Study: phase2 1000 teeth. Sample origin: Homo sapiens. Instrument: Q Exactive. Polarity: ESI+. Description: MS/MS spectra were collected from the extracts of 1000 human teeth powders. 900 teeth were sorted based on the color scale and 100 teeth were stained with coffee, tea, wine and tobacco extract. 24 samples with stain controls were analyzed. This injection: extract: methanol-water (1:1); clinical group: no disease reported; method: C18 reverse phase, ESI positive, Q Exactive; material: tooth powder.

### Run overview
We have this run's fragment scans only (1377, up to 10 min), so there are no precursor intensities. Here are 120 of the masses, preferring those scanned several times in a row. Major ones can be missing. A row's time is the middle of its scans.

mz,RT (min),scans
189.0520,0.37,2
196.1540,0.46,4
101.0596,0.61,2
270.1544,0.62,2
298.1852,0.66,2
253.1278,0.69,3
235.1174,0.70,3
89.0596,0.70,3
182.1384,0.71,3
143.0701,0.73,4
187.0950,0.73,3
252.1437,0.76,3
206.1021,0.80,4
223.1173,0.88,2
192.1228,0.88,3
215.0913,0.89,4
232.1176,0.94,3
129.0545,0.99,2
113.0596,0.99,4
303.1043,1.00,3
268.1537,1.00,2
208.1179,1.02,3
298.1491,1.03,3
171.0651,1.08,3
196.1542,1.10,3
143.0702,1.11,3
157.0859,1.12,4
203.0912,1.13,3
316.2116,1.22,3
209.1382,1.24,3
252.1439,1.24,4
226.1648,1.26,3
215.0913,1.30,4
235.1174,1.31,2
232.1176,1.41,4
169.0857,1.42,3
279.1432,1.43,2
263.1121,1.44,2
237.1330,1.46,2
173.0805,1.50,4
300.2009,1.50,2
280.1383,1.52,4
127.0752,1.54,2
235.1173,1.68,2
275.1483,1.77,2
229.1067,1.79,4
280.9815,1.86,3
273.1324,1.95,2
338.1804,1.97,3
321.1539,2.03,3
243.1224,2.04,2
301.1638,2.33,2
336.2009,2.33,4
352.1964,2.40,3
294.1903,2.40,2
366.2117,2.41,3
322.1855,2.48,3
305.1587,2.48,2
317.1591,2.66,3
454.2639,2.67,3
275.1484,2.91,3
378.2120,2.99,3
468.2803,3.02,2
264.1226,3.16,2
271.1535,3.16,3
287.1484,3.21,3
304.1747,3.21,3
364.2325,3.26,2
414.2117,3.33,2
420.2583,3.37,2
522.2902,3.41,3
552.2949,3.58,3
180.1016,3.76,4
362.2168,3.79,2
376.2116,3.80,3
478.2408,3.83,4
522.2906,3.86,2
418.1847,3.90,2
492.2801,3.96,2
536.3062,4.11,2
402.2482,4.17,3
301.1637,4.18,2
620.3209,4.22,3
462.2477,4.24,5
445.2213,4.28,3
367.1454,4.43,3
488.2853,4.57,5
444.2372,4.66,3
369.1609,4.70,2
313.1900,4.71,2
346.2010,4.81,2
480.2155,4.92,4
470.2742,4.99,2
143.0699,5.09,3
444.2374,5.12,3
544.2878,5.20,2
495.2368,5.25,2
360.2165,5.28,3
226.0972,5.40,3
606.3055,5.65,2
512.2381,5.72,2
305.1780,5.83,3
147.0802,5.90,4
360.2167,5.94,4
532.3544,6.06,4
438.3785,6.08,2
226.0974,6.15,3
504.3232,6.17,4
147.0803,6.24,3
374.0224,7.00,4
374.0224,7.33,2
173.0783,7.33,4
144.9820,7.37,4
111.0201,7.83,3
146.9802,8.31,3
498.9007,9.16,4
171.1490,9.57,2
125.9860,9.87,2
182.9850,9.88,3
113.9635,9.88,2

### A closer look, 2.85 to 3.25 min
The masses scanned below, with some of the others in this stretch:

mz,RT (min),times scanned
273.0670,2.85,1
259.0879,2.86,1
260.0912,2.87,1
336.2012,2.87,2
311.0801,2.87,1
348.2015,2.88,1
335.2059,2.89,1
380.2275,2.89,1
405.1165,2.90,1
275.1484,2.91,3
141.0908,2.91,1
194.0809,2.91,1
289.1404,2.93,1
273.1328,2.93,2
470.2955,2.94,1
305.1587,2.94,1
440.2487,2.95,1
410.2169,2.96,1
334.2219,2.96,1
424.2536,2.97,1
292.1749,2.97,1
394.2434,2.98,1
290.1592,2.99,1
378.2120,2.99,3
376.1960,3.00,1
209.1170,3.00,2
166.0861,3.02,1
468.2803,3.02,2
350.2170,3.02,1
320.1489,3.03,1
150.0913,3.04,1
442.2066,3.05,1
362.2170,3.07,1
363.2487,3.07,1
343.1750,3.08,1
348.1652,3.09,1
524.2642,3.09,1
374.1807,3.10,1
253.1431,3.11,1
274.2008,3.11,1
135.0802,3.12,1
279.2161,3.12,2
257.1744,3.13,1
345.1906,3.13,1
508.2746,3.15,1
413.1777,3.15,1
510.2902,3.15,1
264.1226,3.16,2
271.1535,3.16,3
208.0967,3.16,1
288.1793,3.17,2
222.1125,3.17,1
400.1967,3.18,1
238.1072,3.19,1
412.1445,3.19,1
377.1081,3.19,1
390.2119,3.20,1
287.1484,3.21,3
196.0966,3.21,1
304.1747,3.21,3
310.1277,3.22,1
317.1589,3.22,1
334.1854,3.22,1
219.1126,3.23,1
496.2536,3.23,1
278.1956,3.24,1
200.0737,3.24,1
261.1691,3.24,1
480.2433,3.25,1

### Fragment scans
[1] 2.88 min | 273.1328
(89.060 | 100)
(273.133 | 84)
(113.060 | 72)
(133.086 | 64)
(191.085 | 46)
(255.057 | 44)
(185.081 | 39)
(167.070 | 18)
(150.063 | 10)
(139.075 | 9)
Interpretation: Ion formula probably C13H21O6+. This ion alone may not settle the call. (p = 0.60).
Fragment ions:
  89.060: C4H9O2+ (C9H12O4 lost)
  113.060: C6H9O2+ (C7H12O4 lost)
  133.086: C6H13O3+ (C7H8O3 lost)
  139.075: C8H11O2+ (C5H10O4 lost)
  167.070: C9H11O3+ (C4H10O3 lost)
  185.081: C9H13O4+ (C4H8O2 lost)
  273.133: C13H21O6+ precursor

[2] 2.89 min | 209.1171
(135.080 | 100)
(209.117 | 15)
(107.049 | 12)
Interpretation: The ion is C12H17O3+. (p = 0.99).
Fragment ions:
  107.049: C7H7O+ (C5H10O2 lost)
  135.080: C9H11O+ (C3H6O2 lost)
  209.117: C12H17O3+ precursor

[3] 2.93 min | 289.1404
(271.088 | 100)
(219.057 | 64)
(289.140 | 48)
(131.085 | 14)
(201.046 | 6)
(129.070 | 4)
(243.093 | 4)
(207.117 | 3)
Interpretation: Ion formula probably C15H22NaO4+. This ion alone may not settle the call. Some main peaks are unassigned, so the spectrum may be mixed.

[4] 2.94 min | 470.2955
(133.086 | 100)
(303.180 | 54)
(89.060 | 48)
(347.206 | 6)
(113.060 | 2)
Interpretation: [M+NH4]+ of C21H40O10; best candidate, uncertain: C#CCOCCOCCOCCOCCOCCOCCOCCOCCOCCO. (p = 0.63).
Fragment ions:
  89.060: C4H9O2+
  133.086: C6H13O3+
Chance of each structure for C21H40O10 [M+NH4]+:
  C#CCOCCOCCOCCOCCOCCOCCOCCOCCOCCO (63%)
  other (37%)

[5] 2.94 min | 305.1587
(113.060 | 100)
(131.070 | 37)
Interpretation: Likely formula C14H24O7 ([M+H]+, ion C14H25O7+). (p = 0.77).
Fragment ions:
  113.060: C6H9O2+ (C8H16O5 lost)
  131.070: C6H11O3+ (C8H14O4 lost)

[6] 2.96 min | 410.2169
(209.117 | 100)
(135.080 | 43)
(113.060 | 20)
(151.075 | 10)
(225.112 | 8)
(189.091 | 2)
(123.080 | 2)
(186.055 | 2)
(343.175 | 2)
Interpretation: Likely formula C21H28O7 ([M+NH4]+, ion C21H32NO7+). (p = 0.98).
Fragment ions:
  113.060: C6H9O2+
  135.080: C9H11O+
  151.075: C9H11O2+
  209.117: C12H17O3+
  225.112: C12H17O4+ (C9H15NO3 lost)
Chance of each structure for C21H28O7 [M+NH4]+:
  CC(C)(c1ccc(OCC(O)CO)cc1)c1ccc(OCC(O)COO)cc1 (in silico) (9%)
  CC(C)(c1ccc(OCC(O)CO)cc1)c1ccc(OCC(CO)OO)cc1 (in silico) (3%)
  CC(C)(c1ccc(OCC(O)CO)cc1)c1ccc(OCC(O)CO)cc1O (in silico) (3%)
  other (85%)

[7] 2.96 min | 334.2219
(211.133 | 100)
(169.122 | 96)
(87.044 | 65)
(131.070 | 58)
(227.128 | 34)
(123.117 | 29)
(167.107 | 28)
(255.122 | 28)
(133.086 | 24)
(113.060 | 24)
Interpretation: Ion formula probably C16H32NO6+. (p = 0.59).
Fragment ions:
  87.044: C4H7O2+
  113.060: C6H9O2+
  123.117: C9H15+
  131.070: C6H11O3+
  133.086: C6H13O3+
  167.107: C10H15O2+
  169.122: C10H17O2+ (C6H15NO4 lost)

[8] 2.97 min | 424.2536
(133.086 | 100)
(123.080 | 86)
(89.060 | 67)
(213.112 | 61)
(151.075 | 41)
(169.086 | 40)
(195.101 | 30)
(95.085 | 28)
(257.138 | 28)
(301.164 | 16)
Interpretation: Likely formula C19H34O9 ([M+NH4]+, ion C19H38NO9+). (p = 0.93).
Fragment ions:
  89.060: C4H9O2+
  95.085: C7H11+
  123.080: C8H11O+
  133.086: C6H13O3+
  151.075: C9H11O2+
  169.086: C9H13O3+
  195.101: C11H15O3+
  213.112: C11H17O4+

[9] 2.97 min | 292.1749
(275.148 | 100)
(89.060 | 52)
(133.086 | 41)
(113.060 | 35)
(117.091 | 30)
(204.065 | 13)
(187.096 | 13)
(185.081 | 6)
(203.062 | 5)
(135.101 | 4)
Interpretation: The ion is C13H26NO6+. (p = 0.94).
Fragment ions:
  89.060: C4H9O2+
  113.060: C6H9O2+ (C7H17NO4 lost)
  117.091: C6H13O2+ (C7H13NO4 lost)
  133.086: C6H13O3+ (C7H13NO3 lost)
  135.101: C6H15O3+ (C7H11NO3 lost)
  187.096: C9H15O4+ (C4H11NO2 lost)
  275.148: C13H23O6+ (NH3 lost)

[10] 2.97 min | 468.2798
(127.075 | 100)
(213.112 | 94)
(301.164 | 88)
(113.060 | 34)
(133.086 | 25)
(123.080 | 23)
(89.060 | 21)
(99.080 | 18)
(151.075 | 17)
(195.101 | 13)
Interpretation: Likely formula C21H38O10 ([M+NH4]+, ion C21H42NO10+). This scan alone may not settle the call. (p = 0.83).
Fragment ions:
  89.060: C4H9O2+
  99.080: C6H11O+
  113.060: C6H9O2+
  123.080: C8H11O+
  127.075: C7H11O2+
  133.086: C6H13O3+
  151.075: C9H11O2+
  195.101: C11H15O3+
  213.112: C11H17O4+

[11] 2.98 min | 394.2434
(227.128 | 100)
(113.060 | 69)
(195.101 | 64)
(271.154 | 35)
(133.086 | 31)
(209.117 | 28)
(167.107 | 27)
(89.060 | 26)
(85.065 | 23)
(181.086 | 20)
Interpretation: Likely formula C18H32O8 ([M+NH4]+, ion C18H36NO8+). This scan alone may not settle the call. (p = 0.88).
Fragment ions:
  85.065: C5H9O+
  89.060: C4H9O2+
  113.060: C6H9O2+
  133.086: C6H13O3+
  167.107: C10H15O2+
  181.086: C10H13O3+
  195.101: C11H15O3+
  209.117: C12H17O3+

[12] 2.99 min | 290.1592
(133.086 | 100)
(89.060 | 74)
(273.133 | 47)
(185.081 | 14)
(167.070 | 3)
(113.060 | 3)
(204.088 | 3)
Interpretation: The ion is C13H24NO6+. (p = 0.97).
Fragment ions:
  89.060: C4H9O2+
  133.086: C6H13O3+ (C7H11NO3 lost)
  185.081: C9H13O4+ (C4H11NO2 lost)
  273.133: C13H21O6+ (NH3 lost)

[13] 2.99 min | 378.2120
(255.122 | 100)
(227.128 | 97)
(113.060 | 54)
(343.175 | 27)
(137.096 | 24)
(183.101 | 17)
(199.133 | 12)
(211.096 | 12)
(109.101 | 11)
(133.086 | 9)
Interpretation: Likely formula C17H28O8 ([M+NH4]+, ion C17H32NO8+). (p = 0.97).
Fragment ions:
  109.101: C8H13+
  113.060: C6H9O2+
  133.086: C6H13O3+
  137.096: C9H13O+
  183.101: C10H15O3+ (C7H17NO5 lost)
  199.133: C11H19O3+ (C6H13NO5 lost)
  227.128: C12H19O4+ (C5H13NO4 lost)
  343.175: C17H27O7+ (H2O + NH3 lost)

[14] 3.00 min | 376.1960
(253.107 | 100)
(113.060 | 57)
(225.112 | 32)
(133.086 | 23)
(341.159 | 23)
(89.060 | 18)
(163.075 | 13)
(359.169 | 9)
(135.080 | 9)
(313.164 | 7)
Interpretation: Likely formula C17H26O8 ([M+NH4]+, ion C17H30NO8+). (p = 0.94).
Fragment ions:
  89.060: C4H9O2+
  113.060: C6H9O2+
  133.086: C6H13O3+
  135.080: C9H11O+
  163.075: C10H11O2+
  225.112: C12H17O4+ (C5H13NO4 lost)
  313.164: C16H25O6+ (CH5NO2 lost)
  341.159: C17H25O7+ (H2O + NH3 lost)
  359.169: C17H27O8+ (NH3 lost)

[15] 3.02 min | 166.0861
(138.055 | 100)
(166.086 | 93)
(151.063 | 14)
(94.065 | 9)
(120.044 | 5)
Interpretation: [M+H]+ of C9H11NO2; best candidate, uncertain: benzocaine, CCOC(=O)c1ccc(N)cc1. (p = 0.66).
Fragment ions:
  94.065: C6H8N+ (C3H4O2 lost)
  120.044: C7H6NO+ (C2H6O lost)
  138.055: C7H8NO2+ (C2H4 lost)
  151.063: C8H9NO2+•
  166.086: C9H12NO2+ precursor
Chance of each structure for C9H11NO2 [M+H]+:
  benzocaine, CCOC(=O)c1ccc(N)cc1 (66%)
  Ethyl 3-aminobenzoate, CCOC(=O)c1cccc(N)c1 (10%)
  other (24%)

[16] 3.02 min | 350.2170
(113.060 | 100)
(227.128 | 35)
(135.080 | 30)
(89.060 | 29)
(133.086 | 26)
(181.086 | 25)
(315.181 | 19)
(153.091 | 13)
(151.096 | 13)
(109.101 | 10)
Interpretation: Likely formula C16H28O7 ([M+NH4]+, ion C16H32NO7+). (p = 0.93).
Fragment ions:
  89.060: C4H9O2+
  109.101: C8H13+
  113.060: C6H9O2+
  133.086: C6H13O3+
  135.080: C9H11O+
  151.096: C6H15O4+ (C10H17NO3 lost)
  153.091: C9H13O2+
  181.086: C10H13O3+

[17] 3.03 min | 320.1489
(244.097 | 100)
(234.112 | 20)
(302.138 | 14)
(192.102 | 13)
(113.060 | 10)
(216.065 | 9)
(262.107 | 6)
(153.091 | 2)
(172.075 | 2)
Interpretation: Likely formula C17H21NO5 ([M+H]+, ion C17H22NO5+). (p = 0.91).
Fragment ions:
  113.060: C6H9O2+
  192.102: C11H14NO2+ (C6H8O3 lost)
  216.065: C12H10NO3+ (C5H12O2 lost)
  234.112: C13H16NO3+ (C4H6O2 lost)
  244.097: C14H14NO3+ (C3H8O2 lost)
  262.107: C14H16NO4+ (C3H6O lost)
  302.138: C17H20NO4+ (H2O lost)

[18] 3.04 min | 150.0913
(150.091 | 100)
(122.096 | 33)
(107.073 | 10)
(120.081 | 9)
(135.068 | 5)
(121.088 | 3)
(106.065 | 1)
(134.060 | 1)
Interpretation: Putatively 4-(Dimethylamino)benzaldehyde (C9H11NO, [M+H]+): CN(C)c1ccc(C=O)cc1 Ambiguous: N-(2,4-Dimethylphenyl)formamide (Cc1ccc(NC=O)c(C)c1) fits too.
Fragment ions:
  106.065: C7H8N+ (C2H4O lost)
  107.073: C7H9N+•
  120.081: C8H10N+ (CH2O lost)
  122.096: C8H12N+ (CO lost)
  134.060: C8H8NO+ (CH4 lost)
  135.068: C8H9NO+•
  150.091: C9H12NO+ precursor

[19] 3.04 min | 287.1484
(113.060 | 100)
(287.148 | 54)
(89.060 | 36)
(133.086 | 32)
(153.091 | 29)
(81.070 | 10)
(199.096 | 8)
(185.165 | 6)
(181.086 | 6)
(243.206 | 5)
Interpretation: The ion is C14H23O6+. This ion alone may not settle the call. (p = 0.97).
Fragment ions:
  81.070: C6H9+
  89.060: C4H9O2+ (C10H14O4 lost)
  113.060: C6H9O2+ (C8H14O4 lost)
  133.086: C6H13O3+ (C8H10O3 lost)
  153.091: C9H13O2+ (C5H10O4 lost)
  181.086: C10H13O3+ (C4H10O3 lost)
  199.096: C10H15O4+ (C4H8O2 lost)
  287.148: C14H23O6+ precursor

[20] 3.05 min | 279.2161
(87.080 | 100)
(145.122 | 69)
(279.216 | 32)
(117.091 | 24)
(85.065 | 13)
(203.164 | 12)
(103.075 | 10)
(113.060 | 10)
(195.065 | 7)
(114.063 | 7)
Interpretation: Likely formula C14H30O5 ([M+H]+, ion C14H31O5+). (p = 0.96). Likely class: Organooxygen compounds.
Fragment ions:
  85.065: C5H9O+
  87.080: C5H11O+ (C9H20O4 lost)
  103.075: C5H11O2+ (C9H20O3 lost)
  113.060: C6H9O2+
  117.091: C6H13O2+ (C8H18O3 lost)
  145.122: C8H17O2+ (C6H14O3 lost)
  203.164: C11H23O3+ (C3H8O2 lost)
  279.216: C14H31O5+ precursor

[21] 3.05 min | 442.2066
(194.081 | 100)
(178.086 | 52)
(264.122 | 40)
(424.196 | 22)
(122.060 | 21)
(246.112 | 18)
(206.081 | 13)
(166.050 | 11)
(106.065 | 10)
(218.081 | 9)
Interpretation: Ion formula probably C21H32NO9+. This scan alone may not settle the call. (p = 0.85).
Fragment ions:
  106.065: C7H8N+
  122.060: C7H8NO+
  166.050: C8H8NO3+
  178.086: C10H12NO2+
  194.081: C10H12NO3+
  206.081: C11H12NO3+
  218.081: C12H12NO3+
  246.112: C14H16NO3+ (C7H16O6 lost)
  264.122: C14H18NO4+ (C7H14O5 lost)
  424.196: C21H30NO8+ (H2O lost)

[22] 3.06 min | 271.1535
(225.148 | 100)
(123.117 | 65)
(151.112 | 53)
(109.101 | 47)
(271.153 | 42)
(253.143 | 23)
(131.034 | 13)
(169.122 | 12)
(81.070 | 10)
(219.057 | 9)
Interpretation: The ion is C14H23O5+. (p = 0.99).
Fragment ions:
  81.070: C6H9+ (C8H14O5 lost)
  109.101: C8H13+ (C6H10O5 lost)
  123.117: C9H15+ (C5H8O5 lost)
  131.034: C5H7O4+ (C9H16O lost)
  151.112: C10H15O+ (C4H8O4 lost)
  169.122: C10H17O2+ (C4H6O3 lost)
  225.148: C13H21O3+ (CH2O2 lost)
  253.143: C14H21O4+ (H2O lost)
  271.153: C14H23O5+ precursor

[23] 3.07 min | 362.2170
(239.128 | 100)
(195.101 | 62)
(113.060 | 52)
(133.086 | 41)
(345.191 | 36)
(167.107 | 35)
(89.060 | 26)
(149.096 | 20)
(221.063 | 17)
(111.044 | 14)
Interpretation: Likely formula C17H28O7 ([M+NH4]+, ion C17H32NO7+). (p = 0.84).
Fragment ions:
  89.060: C4H9O2+
  111.044: C6H7O2+
  113.060: C6H9O2+
  133.086: C6H13O3+
  149.096: C10H13O+
  167.107: C10H15O2+ (C7H17NO5 lost)
  195.101: C11H15O3+
  345.191: C17H29O7+ (NH3 lost)

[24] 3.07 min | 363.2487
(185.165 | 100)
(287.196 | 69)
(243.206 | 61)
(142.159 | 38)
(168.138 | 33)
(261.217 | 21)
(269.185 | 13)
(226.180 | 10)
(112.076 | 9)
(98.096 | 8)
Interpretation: Likely formula C17H34N2O6 ([M+H]+, ion C17H35N2O6+). (p = 0.98).
Fragment ions:
  98.096: C6H12N+
  112.076: C6H10NO+
  142.159: C9H20N+
  168.138: C10H18NO+ (C7H17NO5 lost)
  185.165: C10H21N2O+ (C7H14O5 lost)
  226.180: C13H24NO2+ (C4H11NO4 lost)
  243.206: C13H27N2O2+ (C4H8O4 lost)
  261.217: C13H29N2O3+ (C4H6O3 lost)
  269.185: C14H25N2O3+
  287.196: C14H27N2O4+ (C3H8O2 lost)
Chance of each structure for C17H34N2O6 [M+H]+:
  O=C(NCCCCCCCCCNC(=O)OCCCO)OCCCO (in silico) (15%)
  other (85%)

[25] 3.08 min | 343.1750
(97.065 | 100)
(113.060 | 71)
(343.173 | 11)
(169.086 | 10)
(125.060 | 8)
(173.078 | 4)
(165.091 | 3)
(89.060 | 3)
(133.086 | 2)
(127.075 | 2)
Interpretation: Tentative formulas, best first: C17H27O7+, score 0.87. If C17H27O7+: fragments: 169.086 C9H13O3+, 125.060 C7H9O2+, 113.060 C6H9O2+, 97.065 C6H9O+.

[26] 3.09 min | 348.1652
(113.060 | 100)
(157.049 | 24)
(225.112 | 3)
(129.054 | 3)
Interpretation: Tentative formulas, best first: C15H26NO8+, score 0.84. If right, neutral C15H22O8, [M+NH4]+. If C15H26NO8+: fragments: 157.049 C7H9O4+, 113.060 C6H9O2+.

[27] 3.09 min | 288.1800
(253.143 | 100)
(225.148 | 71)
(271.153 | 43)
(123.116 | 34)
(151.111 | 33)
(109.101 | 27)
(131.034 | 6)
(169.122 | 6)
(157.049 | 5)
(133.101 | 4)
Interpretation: Likely formula C14H22O5 ([M+NH4]+, ion C14H26NO5+). (p = 0.99).
Fragment ions:
  109.101: C8H13+ (C6H13NO5 lost)
  123.116: C9H15+ (C5H11NO5 lost)
  131.034: C5H7O4+ (C9H19NO lost)
  133.101: C10H13+
  151.111: C10H15O+ (C4H11NO4 lost)
  157.049: C7H9O4+ (C7H17NO lost)
  169.122: C10H17O2+ (C4H9NO3 lost)
  225.148: C13H21O3+ (CH5NO2 lost)
  253.143: C14H21O4+ (H2O + NH3 lost)
  271.153: C14H23O5+ (NH3 lost)

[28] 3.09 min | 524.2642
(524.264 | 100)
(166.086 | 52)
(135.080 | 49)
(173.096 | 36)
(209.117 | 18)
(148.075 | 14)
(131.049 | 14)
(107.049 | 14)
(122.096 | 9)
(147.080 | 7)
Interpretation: Tentative formulas, best first: C30H38NO7+, score 0.71. If C30H38NO7+: peaks explained: 209.117 C12H17O3+, 173.096 C12H13O+, 166.086 C9H12NO2+, 148.075 C9H10NO+, 147.080 C10H11O+, 135.080 C9H11O+, 131.049 C9H7O+, 122.096 C8H12N+, 107.049 C7H7O+.

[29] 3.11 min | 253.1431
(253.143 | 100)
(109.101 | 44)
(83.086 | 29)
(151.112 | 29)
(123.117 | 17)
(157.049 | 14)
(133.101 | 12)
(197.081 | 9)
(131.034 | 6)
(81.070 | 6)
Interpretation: Appears at about the same time as scan 27, and the two masses fit one molecule, C14H22O5, as [M+NH4]+ there and [M+H-H2O]+ here. The ion is then C14H21O4+.
Fragment ions:
  81.070: C6H9+ (C8H12O4 lost)
  83.086: C6H11+ (C8H10O4 lost)
  109.101: C8H13+ (C6H8O4 lost)
  123.117: C9H15+ (C5H6O4 lost)
  131.034: C5H7O4+ (C9H14 lost)
  133.101: C10H13+ (C4H8O4 lost)
  151.112: C10H15O+ (C4H6O3 lost)
  157.049: C7H9O4+ (C7H12 lost)
  197.081: C10H13O4+ (C4H8 lost)
  253.143: C14H21O4+ precursor

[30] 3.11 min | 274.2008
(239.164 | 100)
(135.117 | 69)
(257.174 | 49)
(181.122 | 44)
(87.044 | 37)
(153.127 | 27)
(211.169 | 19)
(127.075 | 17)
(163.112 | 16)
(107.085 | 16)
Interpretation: The ion is C14H28NO4+. (p = 1.00).
Fragment ions:
  87.044: C4H7O2+ (C10H21NO2 lost)
  107.085: C8H11+
  127.075: C7H11O2+ (C7H17NO2 lost)
  135.117: C10H15+
  153.127: C10H17O+ (C4H11NO3 lost)
  163.112: C11H15O+
  181.122: C11H17O2+
  211.169: C13H23O2+ (CH5NO2 lost)
  239.164: C14H23O3+ (H2O + NH3 lost)
  257.174: C14H25O4+ (NH3 lost)

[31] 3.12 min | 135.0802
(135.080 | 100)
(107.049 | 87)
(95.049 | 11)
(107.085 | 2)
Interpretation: The ion is C9H11O+. (p = 1.00).
Fragment ions:
  95.049: C6H7O+ (C3H4 lost)
  107.049: C7H7O+ (C2H4 lost)
  135.080: C9H11O+ precursor

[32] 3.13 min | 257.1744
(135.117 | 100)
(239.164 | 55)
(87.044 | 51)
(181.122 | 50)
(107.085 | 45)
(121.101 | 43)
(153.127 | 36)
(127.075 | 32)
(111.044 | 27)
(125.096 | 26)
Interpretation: The ion is C14H25O4+. (p = 0.99).
Fragment ions:
  87.044: C4H7O2+ (C10H18O2 lost)
  107.085: C8H11+ (C6H14O4 lost)
  111.044: C6H7O2+ (C8H18O2 lost)
  121.101: C9H13+ (C5H12O4 lost)
  125.096: C8H13O+ (C6H12O3 lost)
  127.075: C7H11O2+ (C7H14O2 lost)
  135.117: C10H15+ (C4H10O4 lost)
  153.127: C10H17O+ (C4H8O3 lost)
  181.122: C11H17O2+ (C3H8O2 lost)
  239.164: C14H23O3+ (H2O lost)

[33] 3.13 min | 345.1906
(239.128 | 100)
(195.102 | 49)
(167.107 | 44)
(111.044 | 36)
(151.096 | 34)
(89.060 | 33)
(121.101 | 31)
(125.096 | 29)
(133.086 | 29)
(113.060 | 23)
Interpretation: Elutes with scan 23, and the two masses fit one molecule, C17H28O7, as [M+NH4]+ there and [M+H]+ here. So this ion is probably C17H29O7+.
Fragment ions:
  89.060: C4H9O2+
  111.044: C6H7O2+
  113.060: C6H9O2+
  121.101: C9H13+
  125.096: C8H13O+
  133.086: C6H13O3+
  151.096: C6H15O4+ (C11H14O3 lost)
  167.107: C10H15O2+ (C7H14O5 lost)
  195.102: C11H15O3+ (C6H14O4 lost)
  239.128: C13H19O4+ (C4H10O3 lost)

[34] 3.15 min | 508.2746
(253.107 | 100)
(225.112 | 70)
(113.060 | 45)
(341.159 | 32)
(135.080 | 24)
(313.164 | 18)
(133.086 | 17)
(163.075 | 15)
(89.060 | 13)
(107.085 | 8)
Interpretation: Small ions: 135.080 C9H11O+, 133.086 C6H13O3+, 113.060 C6H9O2+, 107.085 C8H11+, 89.060 C4H9O2+. Often a marker: 133.086 (polyethylene glycol unit); isomers are possible.

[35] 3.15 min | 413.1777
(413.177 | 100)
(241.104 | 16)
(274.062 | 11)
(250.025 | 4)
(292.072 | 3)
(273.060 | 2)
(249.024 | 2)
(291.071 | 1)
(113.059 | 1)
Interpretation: Likely formula C18H30O9 ([M+Na]+, ion C18H30NaO9+). This scan alone may not settle the call. (p = 0.72).
Fragment ions:
  113.059: C6H9O2+
  241.104: C10H18NaO5+ (C8H12O4 lost)
  249.024: C8H9O9+ (C10H21Na lost)
  273.060: C11H13O8+
  291.071: C11H15O9+ (C7H15Na lost)
  413.177: C18H30NaO9+ precursor

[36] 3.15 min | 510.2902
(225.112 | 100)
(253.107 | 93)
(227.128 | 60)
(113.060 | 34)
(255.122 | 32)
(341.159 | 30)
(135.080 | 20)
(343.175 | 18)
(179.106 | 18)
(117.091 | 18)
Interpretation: Small ions: 135.080 C9H11O+, 117.091 C6H13O2+, 113.060 C6H9O2+.

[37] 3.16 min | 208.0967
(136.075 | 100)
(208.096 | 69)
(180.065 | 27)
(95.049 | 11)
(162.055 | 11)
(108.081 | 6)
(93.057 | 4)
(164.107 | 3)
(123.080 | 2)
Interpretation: Likely formula C11H13NO3 ([M+H]+, ion C11H14NO3+). (p = 0.73).
Fragment ions:
  95.049: C6H7O+ (C5H7NO2 lost)
  108.081: C7H10N+ (C4H4O3 lost)
  136.075: C8H10NO+ (C3H4O2 lost)
  162.055: C9H8NO2+ (C2H6O lost)
  180.065: C9H10NO3+ (C2H4 lost)
  208.096: C11H14NO3+ precursor
Chance of each structure for C11H13NO3 [M+H]+:
  ethyl 4-[formyl(methyl)amino]benzoate, CCOC(=O)c1ccc(N(C)C=O)cc1 (29%)
  ethyl N-(4-formylphenyl)-N-methylcarbamate, CCOC(=O)N(C)c1ccc(C=O)cc1 (4%)
  other (67%)

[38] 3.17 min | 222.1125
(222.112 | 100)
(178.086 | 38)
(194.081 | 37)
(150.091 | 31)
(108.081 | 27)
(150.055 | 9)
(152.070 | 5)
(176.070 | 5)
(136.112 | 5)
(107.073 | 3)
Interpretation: Likely formula C12H15NO3 ([M+H]+, ion C12H16NO3+). (p = 0.96).
Fragment ions:
  108.081: C7H10N+ (C5H6O3 lost)
  136.112: C9H14N+ (C3H2O3 lost)
  150.055: C8H8NO2+ (C4H8O lost)
  150.091: C9H12NO+ (C3H4O2 lost)
  152.070: C8H10NO2+ (C4H6O lost)
  176.070: C10H10NO2+ (C2H6O lost)
  178.086: C10H12NO2+ (C2H4O lost)
  194.081: C10H12NO3+ (C2H4 lost)
  222.112: C12H16NO3+ precursor
Chance of each structure for C12H15NO3 [M+H]+:
  ethyl 4-[acetyl(methyl)amino]benzoate, CCOC(=O)c1ccc(N(C)C(C)=O)cc1 (8%)
  ethyl 4-acetamido-3-methylbenzoate, CCOC(=O)c1ccc(NC(C)=O)c(C)c1 (5%)
  other (87%)

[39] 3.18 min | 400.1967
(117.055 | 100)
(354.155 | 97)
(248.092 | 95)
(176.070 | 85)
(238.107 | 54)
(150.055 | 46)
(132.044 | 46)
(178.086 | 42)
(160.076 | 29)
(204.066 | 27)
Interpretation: Precursor loses C2H6O to 354.155. Tentative formulas, best first: C19H30NO8+, score 0.56. If right, neutral C19H26O8, [M+NH4]+. If C19H30NO8+: assigned ions: 354.155 C17H24NO7+, 238.107 C12H16NO4+, 204.066 C11H10NO3+, 178.086 C10H12NO2+, 176.070 C10H10NO2+, 160.076 C10H10NO+, 150.055 C8H8NO2+, 117.055 C5H9O3+.

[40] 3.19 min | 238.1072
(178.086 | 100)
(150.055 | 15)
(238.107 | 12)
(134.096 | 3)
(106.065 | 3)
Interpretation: The ion is C12H16NO4+. (p = 1.00).
Fragment ions:
  150.055: C8H8NO2+ (C4H8O2 lost)
  178.086: C10H12NO2+ (C2H4O2 lost)
  238.107: C12H16NO4+ precursor

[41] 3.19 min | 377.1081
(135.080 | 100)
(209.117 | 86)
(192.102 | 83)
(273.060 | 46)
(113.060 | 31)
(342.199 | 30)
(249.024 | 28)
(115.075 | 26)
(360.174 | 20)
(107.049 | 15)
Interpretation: Small ions: 135.080 C9H11O+, 115.075 C6H11O2+, 113.060 C6H9O2+, 107.049 C7H7O+. Tentative formulas, best first: C16H17N4O7+, score 0.24.

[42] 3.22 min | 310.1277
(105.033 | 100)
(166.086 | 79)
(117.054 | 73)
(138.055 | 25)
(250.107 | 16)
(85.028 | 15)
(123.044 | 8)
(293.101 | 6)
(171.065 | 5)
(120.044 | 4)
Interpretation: The ion is C15H20NO6+. (p = 0.93).
Fragment ions:
  85.028: C4H5O2+
  105.033: C7H5O+
  117.054: C5H9O3+ (C10H11NO3 lost)
  120.044: C7H6NO+ (C8H14O5 lost)
  123.044: C7H7O2+ (C8H13NO4 lost)
  138.055: C7H8NO2+ (C8H12O4 lost)
  166.086: C9H12NO2+ (C6H8O4 lost)
  171.065: C8H11O4+ (C7H9NO2 lost)
  250.107: C13H16NO4+ (C2H4O2 lost)
  293.101: C15H17O6+ (NH3 lost)

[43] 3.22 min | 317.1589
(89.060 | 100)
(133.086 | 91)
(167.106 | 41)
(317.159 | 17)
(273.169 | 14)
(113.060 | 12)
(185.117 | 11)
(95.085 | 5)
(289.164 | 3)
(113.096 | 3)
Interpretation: Ion formula probably C15H25O7+. (p = 0.79).
Fragment ions:
  89.060: C4H9O2+
  95.085: C7H11+
  113.060: C6H9O2+
  133.086: C6H13O3+ (C9H12O4 lost)
  167.106: C10H15O2+ (C5H10O5 lost)
  185.117: C10H17O3+ (C5H8O4 lost)
  273.169: C14H25O5+ (CO2 lost)
  317.159: C15H25O7+ precursor

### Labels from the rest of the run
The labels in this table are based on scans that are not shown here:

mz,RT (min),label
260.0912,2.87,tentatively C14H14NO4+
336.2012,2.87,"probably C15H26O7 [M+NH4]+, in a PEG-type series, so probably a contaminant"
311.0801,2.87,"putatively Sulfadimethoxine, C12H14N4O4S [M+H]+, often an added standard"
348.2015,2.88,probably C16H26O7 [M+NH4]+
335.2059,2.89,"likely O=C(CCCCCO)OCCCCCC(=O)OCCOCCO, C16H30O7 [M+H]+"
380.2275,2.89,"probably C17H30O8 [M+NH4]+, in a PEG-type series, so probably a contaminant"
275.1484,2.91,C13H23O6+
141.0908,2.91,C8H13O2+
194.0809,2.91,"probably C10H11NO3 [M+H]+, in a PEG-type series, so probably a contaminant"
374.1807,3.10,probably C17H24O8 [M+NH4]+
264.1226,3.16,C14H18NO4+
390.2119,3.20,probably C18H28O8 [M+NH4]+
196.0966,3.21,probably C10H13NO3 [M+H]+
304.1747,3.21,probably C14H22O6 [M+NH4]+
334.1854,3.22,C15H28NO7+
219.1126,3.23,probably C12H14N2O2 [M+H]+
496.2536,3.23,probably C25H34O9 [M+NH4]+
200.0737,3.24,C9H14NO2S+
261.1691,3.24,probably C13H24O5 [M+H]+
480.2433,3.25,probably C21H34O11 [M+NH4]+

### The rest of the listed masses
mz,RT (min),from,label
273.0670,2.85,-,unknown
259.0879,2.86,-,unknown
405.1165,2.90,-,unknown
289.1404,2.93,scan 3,tentatively C15H22NaO4+ (the spectrum may be mixed)
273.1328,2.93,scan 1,tentatively C13H21O6+
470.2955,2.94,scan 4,"tentatively C#CCOCCOCCOCCOCCOCCOCCOCCOCCOCCO, C21H40O10 [M+NH4]+, usually a lab contaminant"
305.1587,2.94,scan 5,probably C14H24O7 [M+H]+
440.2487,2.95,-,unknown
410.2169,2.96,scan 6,probably C21H28O7 [M+NH4]+
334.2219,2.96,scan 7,tentatively C16H32NO6+
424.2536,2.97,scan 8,"probably C19H34O9 [M+NH4]+, in a PEG-type series, so probably a contaminant"
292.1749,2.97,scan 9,"C13H26NO6+, in a PEG-type series, so probably a contaminant"
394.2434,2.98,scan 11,probably C18H32O8 [M+NH4]+
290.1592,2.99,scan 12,C13H24NO6+
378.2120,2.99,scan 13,probably C17H28O8 [M+NH4]+
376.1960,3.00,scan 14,probably C17H26O8 [M+NH4]+
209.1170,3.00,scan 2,C12H17O3+
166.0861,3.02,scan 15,"tentatively benzocaine, C9H11NO2 [M+H]+"
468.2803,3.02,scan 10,"probably C21H38O10 [M+NH4]+, in a PEG-type series, so probably a contaminant"
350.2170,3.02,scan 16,probably C16H28O7 [M+NH4]+
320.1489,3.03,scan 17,probably C17H21NO5 [M+H]+
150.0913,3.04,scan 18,"putatively 4-(Dimethylamino)benzaldehyde or an isomer, C9H11NO [M+H]+, usually a lab contaminant"
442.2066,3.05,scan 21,tentatively C21H32NO9+
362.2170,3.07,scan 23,probably C17H28O7 [M+NH4]+
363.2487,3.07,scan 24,probably C17H34N2O6 [M+H]+
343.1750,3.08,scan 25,unknown
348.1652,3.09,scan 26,unknown
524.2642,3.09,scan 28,unknown
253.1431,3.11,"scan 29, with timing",probably [M+H-H2O]+ of the molecule that gives 288.1793 (C14H22O5)
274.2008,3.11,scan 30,C14H28NO4+
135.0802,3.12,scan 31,C9H11O+
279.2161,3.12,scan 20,probably C14H30O5 [M+H]+
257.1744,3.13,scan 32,C14H25O4+
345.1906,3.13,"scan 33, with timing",probably [M+H]+ of the molecule that gives 362.2170 (C17H28O7)
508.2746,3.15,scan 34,unknown
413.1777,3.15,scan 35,probably C18H30O9 [M+Na]+
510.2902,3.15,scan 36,unknown
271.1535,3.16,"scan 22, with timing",probably [M+H]+ of the molecule that gives 288.1793 (C14H22O5)
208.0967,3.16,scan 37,probably C11H13NO3 [M+H]+
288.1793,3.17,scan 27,probably C14H22O5 [M+NH4]+
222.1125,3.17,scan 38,probably C12H15NO3 [M+H]+
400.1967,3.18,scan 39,unknown
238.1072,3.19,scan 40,"C12H16NO4+, in a PEG-type series, so probably a contaminant"
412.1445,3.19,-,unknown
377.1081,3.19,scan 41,unknown
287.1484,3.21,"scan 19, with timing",probably [M+H]+ of the molecule that gives 304.1747 (C14H22O6)
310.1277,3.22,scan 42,C15H20NO6+
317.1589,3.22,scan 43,tentatively C15H25O7+
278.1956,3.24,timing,probably [M+NH4]+ of the molecule that gives 261.1691 (C13H24O5)

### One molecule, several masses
- At 3.07 min, 2 masses probably come from one molecule, C17H28O7: 362.2170 [M+NH4]+ and 345.1906 [M+H]+.
- At 3.17 min, 3 masses probably come from one molecule, C14H22O5: 288.1793 [M+NH4]+, 271.1535 [M+H]+ and 253.1431 [M+H-H2O]+.
- At 3.21 min, 2 masses probably come from one molecule, C14H22O6: 304.1747 [M+NH4]+ and 287.1484 [M+H]+.
- At 3.24 min, 2 masses probably come from one molecule, C13H24O5: 261.1691 [M+H]+ and 278.1956 [M+NH4]+.